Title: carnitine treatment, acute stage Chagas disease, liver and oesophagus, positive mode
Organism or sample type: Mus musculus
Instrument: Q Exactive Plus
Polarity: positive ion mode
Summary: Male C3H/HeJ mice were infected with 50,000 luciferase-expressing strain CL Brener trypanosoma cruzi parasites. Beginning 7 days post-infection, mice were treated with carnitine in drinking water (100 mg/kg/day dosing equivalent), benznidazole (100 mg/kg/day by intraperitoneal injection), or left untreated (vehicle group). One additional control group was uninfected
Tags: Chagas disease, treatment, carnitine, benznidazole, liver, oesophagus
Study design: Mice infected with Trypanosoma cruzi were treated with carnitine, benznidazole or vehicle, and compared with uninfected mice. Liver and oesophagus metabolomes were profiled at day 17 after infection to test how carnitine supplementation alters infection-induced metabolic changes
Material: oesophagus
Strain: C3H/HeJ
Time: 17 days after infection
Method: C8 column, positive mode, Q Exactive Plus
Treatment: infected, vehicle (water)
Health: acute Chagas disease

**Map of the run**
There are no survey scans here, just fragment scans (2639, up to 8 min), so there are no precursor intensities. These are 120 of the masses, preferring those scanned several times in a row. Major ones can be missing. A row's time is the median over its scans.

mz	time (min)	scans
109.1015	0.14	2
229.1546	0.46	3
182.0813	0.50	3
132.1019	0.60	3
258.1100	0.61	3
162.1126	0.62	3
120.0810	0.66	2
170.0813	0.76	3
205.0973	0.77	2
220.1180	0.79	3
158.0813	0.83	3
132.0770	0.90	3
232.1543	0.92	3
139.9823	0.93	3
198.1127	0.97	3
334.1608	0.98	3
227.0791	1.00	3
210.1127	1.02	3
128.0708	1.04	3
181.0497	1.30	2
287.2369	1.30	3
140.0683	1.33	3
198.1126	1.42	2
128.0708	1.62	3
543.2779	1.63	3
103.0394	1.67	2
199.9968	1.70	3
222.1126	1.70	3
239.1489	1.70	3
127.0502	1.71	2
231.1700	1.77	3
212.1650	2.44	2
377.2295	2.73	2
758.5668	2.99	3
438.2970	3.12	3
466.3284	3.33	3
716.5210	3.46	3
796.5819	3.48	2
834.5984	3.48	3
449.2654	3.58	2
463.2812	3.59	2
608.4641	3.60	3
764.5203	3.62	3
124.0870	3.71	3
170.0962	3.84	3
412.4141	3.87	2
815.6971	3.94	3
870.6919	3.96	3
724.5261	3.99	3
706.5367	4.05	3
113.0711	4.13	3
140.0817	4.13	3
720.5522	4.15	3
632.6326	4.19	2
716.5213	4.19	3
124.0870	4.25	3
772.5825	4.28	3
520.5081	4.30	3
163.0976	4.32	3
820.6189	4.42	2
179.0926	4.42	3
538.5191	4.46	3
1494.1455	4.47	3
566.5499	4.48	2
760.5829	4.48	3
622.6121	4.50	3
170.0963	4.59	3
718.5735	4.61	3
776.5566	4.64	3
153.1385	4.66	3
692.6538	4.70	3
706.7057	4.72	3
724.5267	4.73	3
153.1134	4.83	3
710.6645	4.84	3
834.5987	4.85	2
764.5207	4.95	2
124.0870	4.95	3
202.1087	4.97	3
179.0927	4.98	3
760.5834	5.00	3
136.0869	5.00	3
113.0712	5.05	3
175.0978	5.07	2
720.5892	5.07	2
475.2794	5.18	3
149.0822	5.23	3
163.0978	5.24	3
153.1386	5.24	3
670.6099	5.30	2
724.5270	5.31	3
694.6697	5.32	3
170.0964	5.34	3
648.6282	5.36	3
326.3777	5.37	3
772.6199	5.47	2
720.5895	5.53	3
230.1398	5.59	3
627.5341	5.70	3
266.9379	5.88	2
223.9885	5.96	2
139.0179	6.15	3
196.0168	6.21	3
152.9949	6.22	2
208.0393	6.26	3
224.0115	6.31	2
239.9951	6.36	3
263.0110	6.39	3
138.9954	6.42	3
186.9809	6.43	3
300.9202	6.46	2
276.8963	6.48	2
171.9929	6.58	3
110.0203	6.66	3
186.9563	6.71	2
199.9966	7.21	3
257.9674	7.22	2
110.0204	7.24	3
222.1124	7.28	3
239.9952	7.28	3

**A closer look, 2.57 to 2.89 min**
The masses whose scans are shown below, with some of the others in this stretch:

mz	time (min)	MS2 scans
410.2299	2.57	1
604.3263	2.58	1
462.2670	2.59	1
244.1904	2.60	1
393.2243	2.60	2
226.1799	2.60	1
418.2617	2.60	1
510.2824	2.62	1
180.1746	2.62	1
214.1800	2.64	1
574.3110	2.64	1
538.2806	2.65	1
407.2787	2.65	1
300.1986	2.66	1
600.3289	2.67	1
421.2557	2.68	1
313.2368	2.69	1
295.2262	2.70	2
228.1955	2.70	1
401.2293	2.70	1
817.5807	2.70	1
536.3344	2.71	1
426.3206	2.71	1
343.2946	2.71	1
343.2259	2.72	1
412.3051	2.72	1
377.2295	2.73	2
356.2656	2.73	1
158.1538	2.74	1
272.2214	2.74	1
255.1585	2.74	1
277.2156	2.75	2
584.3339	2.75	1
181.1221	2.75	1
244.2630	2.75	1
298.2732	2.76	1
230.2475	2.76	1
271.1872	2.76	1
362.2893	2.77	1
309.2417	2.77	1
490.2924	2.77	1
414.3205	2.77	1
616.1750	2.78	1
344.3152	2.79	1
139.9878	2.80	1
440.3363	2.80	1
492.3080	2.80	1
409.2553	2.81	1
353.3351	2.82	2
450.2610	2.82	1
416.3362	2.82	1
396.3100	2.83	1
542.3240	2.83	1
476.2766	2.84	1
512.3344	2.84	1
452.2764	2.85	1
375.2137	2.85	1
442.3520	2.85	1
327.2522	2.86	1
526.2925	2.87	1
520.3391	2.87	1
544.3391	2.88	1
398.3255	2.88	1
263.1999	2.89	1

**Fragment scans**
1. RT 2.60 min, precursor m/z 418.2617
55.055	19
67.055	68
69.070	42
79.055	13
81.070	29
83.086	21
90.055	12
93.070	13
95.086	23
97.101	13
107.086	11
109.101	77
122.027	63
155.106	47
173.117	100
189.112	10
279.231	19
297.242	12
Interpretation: Ion C21H40NO5S+, likely [M+H]+ of C21H39NO5S; structure open. Likely class: Fatty Acyls.
Assigned peaks:
297.242 C18H33O3+ (loss of C3H7NO2S)
279.231 C18H31O2+ (loss of C3H9NO3S)
189.112 C9H17O4+
173.117 C9H17O3+
155.106 C9H15O2+
122.027 C3H8NO2S+
109.101 C8H13+
107.086 C8H11+
97.101 C7H13+
95.086 C7H11+
93.070 C7H9+
90.055 C3H8NO2+
83.086 C6H11+
81.070 C6H9+
79.055 C6H7+
69.070 C5H9+
67.055 C5H7+
55.055 C4H7+

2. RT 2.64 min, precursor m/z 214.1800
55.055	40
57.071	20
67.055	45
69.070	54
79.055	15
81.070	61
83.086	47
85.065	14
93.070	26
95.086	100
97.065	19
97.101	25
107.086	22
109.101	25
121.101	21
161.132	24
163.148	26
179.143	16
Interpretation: Ion formula C12H24NO2+; adduct and structure open.
Assigned peaks:
179.143 C12H19O+ (loss of H2O + NH3)
161.132 C12H17+ (loss of 2 H2O + NH3)
121.101 C9H13+
109.101 C8H13+ (loss of C4H11NO2)
107.086 C8H11+
97.101 C7H13+ (loss of C5H11NO2)
97.065 C6H9O+ (loss of C6H15NO)
95.086 C7H11+ (loss of C5H13NO2)
93.070 C7H9+
85.065 C5H9O+ (loss of C7H15NO)
83.086 C6H11+ (loss of C6H13NO2)
81.070 C6H9+ (loss of C6H15NO2)
79.055 C6H7+
69.070 C5H9+ (loss of C7H15NO2)
67.055 C5H7+ (loss of C7H17NO2)
57.071 C4H9+ (loss of C8H15NO2)
55.055 C4H7+ (loss of C8H17NO2)

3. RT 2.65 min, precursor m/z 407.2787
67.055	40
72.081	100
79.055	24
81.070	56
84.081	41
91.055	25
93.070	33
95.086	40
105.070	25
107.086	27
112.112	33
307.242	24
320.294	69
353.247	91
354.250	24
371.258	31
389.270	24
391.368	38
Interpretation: Losses from the precursor: H2O to 389.270, 2 H2O to 371.258. Small ions: 112.112 C7H14N+, 107.086 C8H11+, 105.070 C8H9+, 95.086 C7H11+, 93.070 C7H9+, 91.055 C7H7+, 84.081 C5H10N+, 81.070 C6H9+, 79.055 C6H7+, 72.081 C4H10N+, 67.055 C5H7+. Possible markers: 91.055 (benzyl or tropylium), 84.081 (lysine or pipecolate immonium). Formula: undetermined. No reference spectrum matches.

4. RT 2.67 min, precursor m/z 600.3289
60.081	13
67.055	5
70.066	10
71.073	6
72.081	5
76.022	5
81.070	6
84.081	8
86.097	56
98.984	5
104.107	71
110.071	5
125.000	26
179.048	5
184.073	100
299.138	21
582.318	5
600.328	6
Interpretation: Ion C30H51NO9P+, likely [M+H]+ of C30H50NO9P; structure open.
Assigned peaks:
600.328 C30H51NO9P+ precursor
582.318 C30H49NO8P+ (loss of H2O)
299.138 C14H21NO6+•
184.073 C5H15NO4P+
125.000 C2H6O4P+
104.107 C5H14NO+
98.984 H4O4P+
86.097 C5H12N+
84.081 C5H10N+
81.070 C6H9+
72.081 C4H10N+
70.066 C4H8N+
67.055 C5H7+
60.081 C3H10N+

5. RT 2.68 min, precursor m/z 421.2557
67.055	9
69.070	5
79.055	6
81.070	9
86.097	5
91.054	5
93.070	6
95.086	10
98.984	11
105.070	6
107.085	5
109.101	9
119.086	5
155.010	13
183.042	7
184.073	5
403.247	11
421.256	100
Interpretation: Losses from the precursor: H2O to 403.247. Small ions: 119.086 C9H11+, 109.101 C8H13+, 107.085 C8H11+, 105.070 C8H9+, 95.086 C7H11+, 93.070 C7H9+, 91.054 C7H7+, 86.097 C5H12N+, 81.070 C6H9+, 79.055 C6H7+, 69.070 C5H9+, 67.055 C5H7+. Possible markers: 91.054 (benzyl or tropylium). Formula: undetermined. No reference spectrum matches.

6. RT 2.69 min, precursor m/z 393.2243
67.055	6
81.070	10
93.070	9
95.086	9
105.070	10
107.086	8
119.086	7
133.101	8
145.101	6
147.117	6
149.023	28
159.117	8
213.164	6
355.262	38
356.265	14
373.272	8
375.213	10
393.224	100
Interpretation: Best ion formula, uncertain: C20H34NaO6+.
Assigned peaks:
393.224 C20H34NaO6+ precursor
375.213 C20H32NaO5+ (loss of H2O)
213.164 C16H21+
159.117 C12H15+
149.023 C8H5O3+
147.117 C11H15+
145.101 C11H13+
133.101 C10H13+
119.086 C9H11+
107.086 C8H11+
105.070 C8H9+
95.086 C7H11+
93.070 C7H9+
81.070 C6H9+
67.055 C5H7+

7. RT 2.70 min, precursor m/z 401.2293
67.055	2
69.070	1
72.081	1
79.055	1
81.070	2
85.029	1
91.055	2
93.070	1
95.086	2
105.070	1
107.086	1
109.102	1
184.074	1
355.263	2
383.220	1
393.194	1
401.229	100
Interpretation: Ion C22H34NaO5+, likely [M+Na]+ of C22H34O5; structure open.
Assigned peaks:
401.229 C22H34NaO5+ precursor
383.220 C22H32NaO4+ (loss of H2O)
109.102 C8H13+
107.086 C8H11+
105.070 C8H9+
95.086 C7H11+
93.070 C7H9+
91.055 C7H7+
85.029 C4H5O2+
81.070 C6H9+
79.055 C6H7+
69.070 C5H9+
67.055 C5H7+

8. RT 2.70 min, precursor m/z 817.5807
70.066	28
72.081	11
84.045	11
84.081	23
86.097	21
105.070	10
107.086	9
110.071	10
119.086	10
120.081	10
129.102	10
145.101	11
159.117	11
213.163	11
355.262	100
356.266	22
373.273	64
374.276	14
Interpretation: Small ions: 159.117 C12H15+, 145.101 C11H13+, 120.081 C8H10N+, 119.086 C9H11+, 110.071 C5H8N3+, 107.086 C8H11+, 105.070 C8H9+, 86.097 C5H12N+, 84.081 C5H10N+, 84.045 C4H6NO+, 72.081 C4H10N+, 70.066 C4H8N+. Possible markers: 84.081 (lysine or pipecolate immonium), 70.066 (proline immonium). Formula: undetermined. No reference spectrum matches.

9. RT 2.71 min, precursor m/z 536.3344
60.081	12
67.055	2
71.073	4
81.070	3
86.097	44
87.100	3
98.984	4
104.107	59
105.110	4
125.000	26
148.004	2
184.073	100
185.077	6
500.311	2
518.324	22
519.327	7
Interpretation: Ion C26H51NO8P+, likely [M+H]+ of C26H50NO8P; structure open.
Assigned peaks:
518.324 C26H49NO7P+ (loss of H2O)
184.073 C5H15NO4P+
125.000 C2H6O4P+
104.107 C5H14NO+
86.097 C5H12N+
60.081 C3H10N+

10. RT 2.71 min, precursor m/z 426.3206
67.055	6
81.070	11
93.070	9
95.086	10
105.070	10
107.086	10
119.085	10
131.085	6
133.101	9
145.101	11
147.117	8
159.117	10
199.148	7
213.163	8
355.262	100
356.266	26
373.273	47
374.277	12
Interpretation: Neutral formula C24H40O5 ([M+NH4]+); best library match cholic acid, SMILES CC(CCC(=O)O)C1CCC2C3C(O)CC4CC(O)CCC4(C)C3CC(O)C12C.
Assigned peaks:
373.273 C24H37O3+ (loss of 2 H2O + NH3)
355.262 C24H35O2+
213.163 C16H21+
199.148 C15H19+
159.117 C12H15+
147.117 C11H15+
145.101 C11H13+
133.101 C10H13+
131.085 C10H11+
119.085 C9H11+
107.086 C8H11+
105.070 C8H9+
95.086 C7H11+
93.070 C7H9+
81.070 C6H9+

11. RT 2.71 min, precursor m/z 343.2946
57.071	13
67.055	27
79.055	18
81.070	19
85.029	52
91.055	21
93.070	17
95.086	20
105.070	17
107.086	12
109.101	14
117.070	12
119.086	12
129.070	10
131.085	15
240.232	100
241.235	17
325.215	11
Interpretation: Ion formula C19H39N2O3+; adduct and structure open.
Assigned peaks:
240.232 C15H30NO+ (loss of C4H9NO2)
131.085 C10H11+
129.070 C10H9+
119.086 C9H11+
117.070 C9H9+
109.101 C8H13+
107.086 C8H11+
105.070 C8H9+
95.086 C7H11+
93.070 C7H9+
91.055 C7H7+
85.029 C4H5O2+
81.070 C6H9+
79.055 C6H7+
67.055 C5H7+
57.071 C4H9+

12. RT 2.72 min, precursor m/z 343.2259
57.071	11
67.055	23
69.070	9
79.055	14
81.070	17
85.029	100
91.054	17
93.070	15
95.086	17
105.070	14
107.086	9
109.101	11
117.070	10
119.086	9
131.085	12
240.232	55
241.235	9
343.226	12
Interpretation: Appears at about the same time as scan 7, and together they fit one molecule, C22H34O5, as [M+Na]+ there and [M+H-2H2O]+ here. That would make the ion C22H31O3+.
Assigned peaks:
343.226 C22H31O3+ precursor
131.085 C10H11+
119.086 C9H11+
117.070 C9H9+
109.101 C8H13+
107.086 C8H11+
105.070 C8H9+
95.086 C7H11+
93.070 C7H9+
91.054 C7H7+
85.029 C4H5O2+
81.070 C6H9+
79.055 C6H7+
69.070 C5H9+
67.055 C5H7+
57.071 C4H9+

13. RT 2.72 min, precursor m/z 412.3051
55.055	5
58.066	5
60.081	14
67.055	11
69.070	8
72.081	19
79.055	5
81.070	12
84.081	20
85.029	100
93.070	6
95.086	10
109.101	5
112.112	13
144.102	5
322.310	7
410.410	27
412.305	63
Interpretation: acylcarnitine; CAR 16:2;O; C23H41NO5; [M+H]+.
Assigned peaks:
412.305 C23H42NO5+ precursor
322.310 C21H40NO+ (loss of C2H2O4)
144.102 C7H14NO2+
112.112 C7H14N+
109.101 C8H13+
95.086 C7H11+
93.070 C7H9+
85.029 C4H5O2+
84.081 C5H10N+
81.070 C6H9+
79.055 C6H7+
72.081 C4H10N+
69.070 C5H9+
67.055 C5H7+
60.081 C3H10N+
58.066 C3H8N+
55.055 C4H7+

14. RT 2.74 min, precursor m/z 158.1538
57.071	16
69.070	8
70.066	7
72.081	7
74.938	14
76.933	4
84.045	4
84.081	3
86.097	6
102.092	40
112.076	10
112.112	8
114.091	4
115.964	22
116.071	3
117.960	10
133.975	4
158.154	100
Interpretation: Ion C9H20NO+, likely [M+H]+ of C9H19NO; structure open.
Assigned peaks:
158.154 C9H20NO+ precursor
114.091 C6H12NO+ (loss of C3H8)
112.112 C7H14N+ (loss of C2H6O)
102.092 C5H12NO+ (loss of C4H8)
86.097 C5H12N+ (loss of C4H8O)
84.081 C5H10N+ (loss of C4H10O)
72.081 C4H10N+ (loss of C5H10O)
70.066 C4H8N+ (loss of C5H12O)
69.070 C5H9+ (loss of C4H11NO)
57.071 C4H9+ (loss of C5H11NO)

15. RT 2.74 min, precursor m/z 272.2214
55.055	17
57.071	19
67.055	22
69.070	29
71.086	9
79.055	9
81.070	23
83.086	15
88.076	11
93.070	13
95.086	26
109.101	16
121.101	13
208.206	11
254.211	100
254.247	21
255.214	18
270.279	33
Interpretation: Ion formula C15H30NO3+; adduct and structure open.
Assigned peaks:
254.211 C15H28NO2+ (loss of H2O)
208.206 C14H26N+ (loss of CH2O2 + H2O)
121.101 C9H13+
109.101 C8H13+ (loss of C7H17NO3)
95.086 C7H11+ (loss of C8H19NO3)
93.070 C7H9+
88.076 C4H10NO+ (loss of C11H20O2)
83.086 C6H11+ (loss of C9H19NO3)
81.070 C6H9+ (loss of C9H21NO3)
79.055 C6H7+
71.086 C5H11+
69.070 C5H9+
67.055 C5H7+
57.071 C4H9+
55.055 C4H7+

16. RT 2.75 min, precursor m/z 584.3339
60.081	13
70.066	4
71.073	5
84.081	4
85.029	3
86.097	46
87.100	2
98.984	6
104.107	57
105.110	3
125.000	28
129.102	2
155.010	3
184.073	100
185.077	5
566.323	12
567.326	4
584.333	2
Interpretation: A weak lead: LPC 22:6;O, C30H50NO8P, [M+H]+.
Assigned peaks:
584.333 C30H51NO8P+ precursor
566.323 C30H49NO7P+ (loss of H2O)
184.073 C5H15NO4P+
125.000 C2H6O4P+
104.107 C5H14NO+
98.984 H4O4P+
86.097 C5H12N+
70.066 C4H8N+
60.081 C3H10N+

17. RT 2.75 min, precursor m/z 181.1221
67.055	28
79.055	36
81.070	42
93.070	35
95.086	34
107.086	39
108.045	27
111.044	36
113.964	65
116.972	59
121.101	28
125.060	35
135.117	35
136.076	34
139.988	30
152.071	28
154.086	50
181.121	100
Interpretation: Ion C11H17O2+, likely [M+H]+ of C11H16O2; structure open.
Structure candidates for C11H16O2 [M+H]+, most likely first:
Dihydroactinidiolide, CC1(C)CCCC2(C)OC(=O)C=C12: 7%
4-(4-methylpent-3-enyl)-2,3-dihydropyran-6-one, CC(C)=CCCC1=CC(=O)OCC1: 5%
something else: 88%
Assigned peaks:
181.121 C11H17O2+ precursor
135.117 C10H15+ (loss of CH2O2)
125.060 C7H9O2+ (loss of C4H8)
121.101 C9H13+ (loss of C2H4O2)
111.044 C6H7O2+ (loss of C5H10)
107.086 C8H11+ (loss of C3H6O2)
95.086 C7H11+ (loss of C4H6O2)
93.070 C7H9+ (loss of C4H8O2)
81.070 C6H9+ (loss of C5H8O2)
79.055 C6H7+ (loss of C5H10O2)
67.055 C5H7+ (loss of C6H10O2)

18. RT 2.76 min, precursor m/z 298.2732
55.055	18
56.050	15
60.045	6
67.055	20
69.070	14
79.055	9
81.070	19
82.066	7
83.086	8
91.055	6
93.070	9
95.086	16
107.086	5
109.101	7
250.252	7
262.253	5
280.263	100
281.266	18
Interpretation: Probably SPB 18:2;O2, C18H35NO2, as [M+H]+.
Assigned peaks:
280.263 C18H34NO+ (loss of H2O)
262.253 C18H32N+ (loss of 2 H2O)
250.252 C17H32N+ (loss of CH4O2)
109.101 C8H13+ (loss of C10H23NO2)
107.086 C8H11+
95.086 C7H11+
93.070 C7H9+
91.055 C7H7+
83.086 C6H11+
82.066 C5H8N+
81.070 C6H9+
79.055 C6H7+
69.070 C5H9+
67.055 C5H7+
60.045 C2H6NO+
56.050 C3H6N+
55.055 C4H7+

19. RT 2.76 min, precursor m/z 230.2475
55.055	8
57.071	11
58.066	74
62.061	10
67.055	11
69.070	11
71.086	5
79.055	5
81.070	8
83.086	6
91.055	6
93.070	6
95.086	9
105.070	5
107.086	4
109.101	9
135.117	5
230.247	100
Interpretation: Ion formula C14H32NO+; adduct and structure open.
Assigned peaks:
230.247 C14H32NO+ precursor
109.101 C8H13+
95.086 C7H11+
83.086 C6H11+
81.070 C6H9+
71.086 C5H11+ (loss of C9H21NO)
69.070 C5H9+
67.055 C5H7+
57.071 C4H9+ (loss of C10H23NO)
55.055 C4H7+

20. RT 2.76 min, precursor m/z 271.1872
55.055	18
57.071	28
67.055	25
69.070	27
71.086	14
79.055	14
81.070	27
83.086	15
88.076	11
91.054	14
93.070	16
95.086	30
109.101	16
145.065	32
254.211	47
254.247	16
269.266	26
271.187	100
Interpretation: Small ions: 71.086 C5H11+, 69.070 C5H9+, 67.055 C5H7+, 57.071 C4H9+, 55.055 C4H7+. Formula: undetermined. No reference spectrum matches.

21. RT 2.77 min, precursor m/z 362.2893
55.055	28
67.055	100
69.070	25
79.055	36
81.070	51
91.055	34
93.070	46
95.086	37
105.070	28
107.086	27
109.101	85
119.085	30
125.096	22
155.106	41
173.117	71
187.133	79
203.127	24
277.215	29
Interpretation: Ion C19H40NO5+, likely [M+NH4]+ of C19H36O5; structure open. Likely class: Fatty Acyls.
Assigned peaks:
203.127 C10H19O4+ (loss of C9H21NO)
187.133 C10H19O3+ (loss of C9H21NO2)
173.117 C9H17O3+ (loss of C10H23NO2)
155.106 C9H15O2+
125.096 C8H13O+
119.085 C9H11+
109.101 C8H13+
107.086 C8H11+
105.070 C8H9+
95.086 C7H11+
93.070 C7H9+
91.055 C7H7+
81.070 C6H9+
79.055 C6H7+
69.070 C5H9+
67.055 C5H7+
55.055 C4H7+

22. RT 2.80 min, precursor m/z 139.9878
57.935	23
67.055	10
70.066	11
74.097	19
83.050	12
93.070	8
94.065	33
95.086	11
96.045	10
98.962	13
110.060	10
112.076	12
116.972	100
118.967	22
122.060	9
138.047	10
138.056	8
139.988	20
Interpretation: Formula: undetermined. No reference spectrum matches.

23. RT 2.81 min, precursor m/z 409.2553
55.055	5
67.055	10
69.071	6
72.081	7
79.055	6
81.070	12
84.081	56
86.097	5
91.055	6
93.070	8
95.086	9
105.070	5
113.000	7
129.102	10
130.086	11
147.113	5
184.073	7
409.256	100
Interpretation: Small ions: 147.113 C6H15N2O2+, 105.070 C8H9+, 95.086 C7H11+, 93.070 C7H9+, 91.055 C7H7+, 86.097 C5H12N+, 84.081 C5H10N+, 81.070 C6H9+, 79.055 C6H7+, 72.081 C4H10N+, 69.071 C5H9+, 67.055 C5H7+, 55.055 C4H7+. Possible markers: 84.081 (lysine or pipecolate immonium). Formula: undetermined. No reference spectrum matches.

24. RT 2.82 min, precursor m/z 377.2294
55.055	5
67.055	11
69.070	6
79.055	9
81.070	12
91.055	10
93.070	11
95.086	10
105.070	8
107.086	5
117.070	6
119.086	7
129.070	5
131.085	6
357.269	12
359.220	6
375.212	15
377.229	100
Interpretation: Losses from the precursor: H2O to 359.220. Small ions: 131.085 C10H11+, 129.070 C10H9+, 119.086 C9H11+, 117.070 C9H9+, 107.086 C8H11+, 105.070 C8H9+, 95.086 C7H11+, 93.070 C7H9+, 91.055 C7H7+, 81.070 C6H9+, 79.055 C6H7+, 69.070 C5H9+, 67.055 C5H7+, 55.055 C4H7+. Possible markers: 91.055 (benzyl or tropylium). Formula: undetermined. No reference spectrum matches.

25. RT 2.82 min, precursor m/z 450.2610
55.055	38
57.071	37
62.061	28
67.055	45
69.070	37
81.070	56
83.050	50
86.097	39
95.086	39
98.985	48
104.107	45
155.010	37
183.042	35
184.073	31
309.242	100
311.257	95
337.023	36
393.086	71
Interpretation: Ion formula C21H41NO7P+; adduct and structure open.
Assigned peaks:
311.257 C19H35O3+ (loss of C2H6NO4P)
309.242 C19H33O3+ (loss of C2H8NO4P)
184.073 C5H15NO4P+
183.042 C5H12O5P+
155.010 C3H8O5P+
104.107 C5H14NO+
98.985 H4O4P+
95.086 C7H11+
86.097 C5H12N+
83.050 C5H7O+
81.070 C6H9+
69.070 C5H9+
67.055 C5H7+
62.061 C2H8NO+
57.071 C4H9+
55.055 C4H7+

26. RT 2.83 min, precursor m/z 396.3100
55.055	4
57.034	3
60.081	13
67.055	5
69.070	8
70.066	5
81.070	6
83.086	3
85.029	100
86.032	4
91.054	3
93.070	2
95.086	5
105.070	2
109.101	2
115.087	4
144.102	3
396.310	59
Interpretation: Ion formula C23H42NO4+; adduct and structure open.
Assigned peaks:
396.310 C23H42NO4+ precursor
95.086 C7H11+
85.029 C4H5O2+
81.070 C6H9+
70.066 C4H8N+
69.070 C5H9+
67.055 C5H7+
60.081 C3H10N+
55.055 C4H7+

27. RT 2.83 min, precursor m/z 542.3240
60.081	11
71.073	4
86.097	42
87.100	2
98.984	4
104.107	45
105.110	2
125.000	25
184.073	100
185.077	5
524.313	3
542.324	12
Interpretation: Best ion formula, uncertain: C26H50NNaO7P+. This ion alone may not settle the call.
Assigned peaks:
542.324 C26H50NNaO7P+ precursor
104.107 C5H14NO+
86.097 C5H12N+
60.081 C3H10N+

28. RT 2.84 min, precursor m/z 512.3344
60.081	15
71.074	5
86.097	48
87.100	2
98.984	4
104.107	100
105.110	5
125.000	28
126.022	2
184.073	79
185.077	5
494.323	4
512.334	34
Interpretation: A weak lead: LPC 16:0;O, C24H50NO8P, [M+H]+.
Assigned peaks:
512.334 C24H51NO8P+ precursor
494.323 C24H49NO7P+ (loss of H2O)
184.073 C5H15NO4P+
125.000 C2H6O4P+
104.107 C5H14NO+
98.984 H4O4P+
86.097 C5H12N+
60.081 C3H10N+

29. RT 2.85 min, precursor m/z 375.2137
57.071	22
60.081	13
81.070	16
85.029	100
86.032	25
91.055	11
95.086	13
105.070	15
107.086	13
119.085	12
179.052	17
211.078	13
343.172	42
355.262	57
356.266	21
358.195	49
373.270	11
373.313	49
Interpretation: Best ion formula, uncertain: C22H31O5+. This scan alone may not settle the call.

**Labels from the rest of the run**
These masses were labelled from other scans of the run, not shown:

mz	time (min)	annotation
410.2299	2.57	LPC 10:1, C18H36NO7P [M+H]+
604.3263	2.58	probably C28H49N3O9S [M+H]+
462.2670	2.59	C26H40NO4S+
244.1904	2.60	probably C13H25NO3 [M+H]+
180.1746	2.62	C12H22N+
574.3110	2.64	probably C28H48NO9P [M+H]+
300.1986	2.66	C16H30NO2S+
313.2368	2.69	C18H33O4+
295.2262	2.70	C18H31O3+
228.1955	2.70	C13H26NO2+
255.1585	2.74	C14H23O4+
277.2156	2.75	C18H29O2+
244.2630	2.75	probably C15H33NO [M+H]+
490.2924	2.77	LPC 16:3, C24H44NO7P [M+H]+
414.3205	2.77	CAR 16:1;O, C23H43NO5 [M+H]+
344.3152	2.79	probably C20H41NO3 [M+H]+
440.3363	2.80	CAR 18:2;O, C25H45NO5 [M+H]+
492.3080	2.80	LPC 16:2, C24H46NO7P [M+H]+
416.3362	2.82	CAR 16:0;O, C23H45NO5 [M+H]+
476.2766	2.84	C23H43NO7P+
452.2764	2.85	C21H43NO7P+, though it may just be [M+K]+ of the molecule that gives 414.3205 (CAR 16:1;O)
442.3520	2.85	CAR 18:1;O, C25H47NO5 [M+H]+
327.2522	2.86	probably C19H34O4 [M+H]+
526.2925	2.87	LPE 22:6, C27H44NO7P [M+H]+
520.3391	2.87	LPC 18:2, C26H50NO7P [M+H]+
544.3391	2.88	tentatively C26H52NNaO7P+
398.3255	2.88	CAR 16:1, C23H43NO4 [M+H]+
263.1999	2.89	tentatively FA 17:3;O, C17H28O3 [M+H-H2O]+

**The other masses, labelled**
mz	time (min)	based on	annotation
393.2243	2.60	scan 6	tentatively C20H34NaO6+
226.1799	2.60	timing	probably [M+H-H2O]+ of the molecule that gives 244.1904 (C13H25NO3)
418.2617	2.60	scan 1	probably C21H39NO5S [M+H]+
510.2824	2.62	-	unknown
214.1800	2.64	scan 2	C12H24NO2+
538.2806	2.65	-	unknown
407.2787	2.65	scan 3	unknown
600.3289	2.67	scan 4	probably C30H50NO9P [M+H]+
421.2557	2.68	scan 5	unknown
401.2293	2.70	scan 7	probably C22H34O5 [M+Na]+
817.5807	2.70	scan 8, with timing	probably [2M+H]+ of the molecule that gives 426.3206 (putatively cholic acid)
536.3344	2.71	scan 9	probably C26H50NO8P [M+H]+
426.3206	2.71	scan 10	putatively cholic acid, C24H40O5 [M+NH4]+
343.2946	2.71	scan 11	C19H39N2O3+
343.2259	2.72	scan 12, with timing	probably [M+H-2H2O]+ of the molecule that gives 401.2293 (C22H34O5)
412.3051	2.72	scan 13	CAR 16:2;O, C23H41NO5 [M+H]+
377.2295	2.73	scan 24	unknown
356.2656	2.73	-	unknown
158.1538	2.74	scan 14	probably C9H19NO [M+H]+
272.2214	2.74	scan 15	C15H30NO3+
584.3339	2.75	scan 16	tentatively LPC 22:6;O, C30H50NO8P [M+H]+
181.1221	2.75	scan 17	probably C11H16O2 [M+H]+
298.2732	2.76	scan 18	likely SPB 18:2;O2, C18H35NO2 [M+H]+
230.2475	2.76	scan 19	C14H32NO+
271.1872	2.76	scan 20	unknown
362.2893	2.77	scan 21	probably C19H36O5 [M+NH4]+
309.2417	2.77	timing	probably [M+H-2H2O]+ of the molecule that gives 362.2893 (C19H36O5)
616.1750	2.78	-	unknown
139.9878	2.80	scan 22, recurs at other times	unknown (perhaps background, or a peak's tail)
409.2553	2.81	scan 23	unknown
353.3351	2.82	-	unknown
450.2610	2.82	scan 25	C21H41NO7P+
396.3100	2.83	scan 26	C23H42NO4+
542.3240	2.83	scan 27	tentatively C26H50NNaO7P+
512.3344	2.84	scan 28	tentatively LPC 16:0;O, C24H50NO8P [M+H]+
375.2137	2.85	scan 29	tentatively C22H31O5+

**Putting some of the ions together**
- At 2.60 min, 2 masses probably come from one molecule, C13H25NO3: 244.1904 [M+H]+ and 226.1799 [M+H-H2O]+.
- At 2.70 min, 2 masses probably come from one molecule, C22H34O5: 401.2293 [M+Na]+ and 343.2259 [M+H-2H2O]+.
- At 2.71 min, 2 masses probably come from one molecule, putatively cholic acid (C24H40O5): 426.3206 [M+NH4]+ and 817.5807 [2M+H]+.
- At 2.77 min, 2 masses probably come from one molecule, C19H36O5: 362.2893 [M+NH4]+ and 309.2417 [M+H-2H2O]+.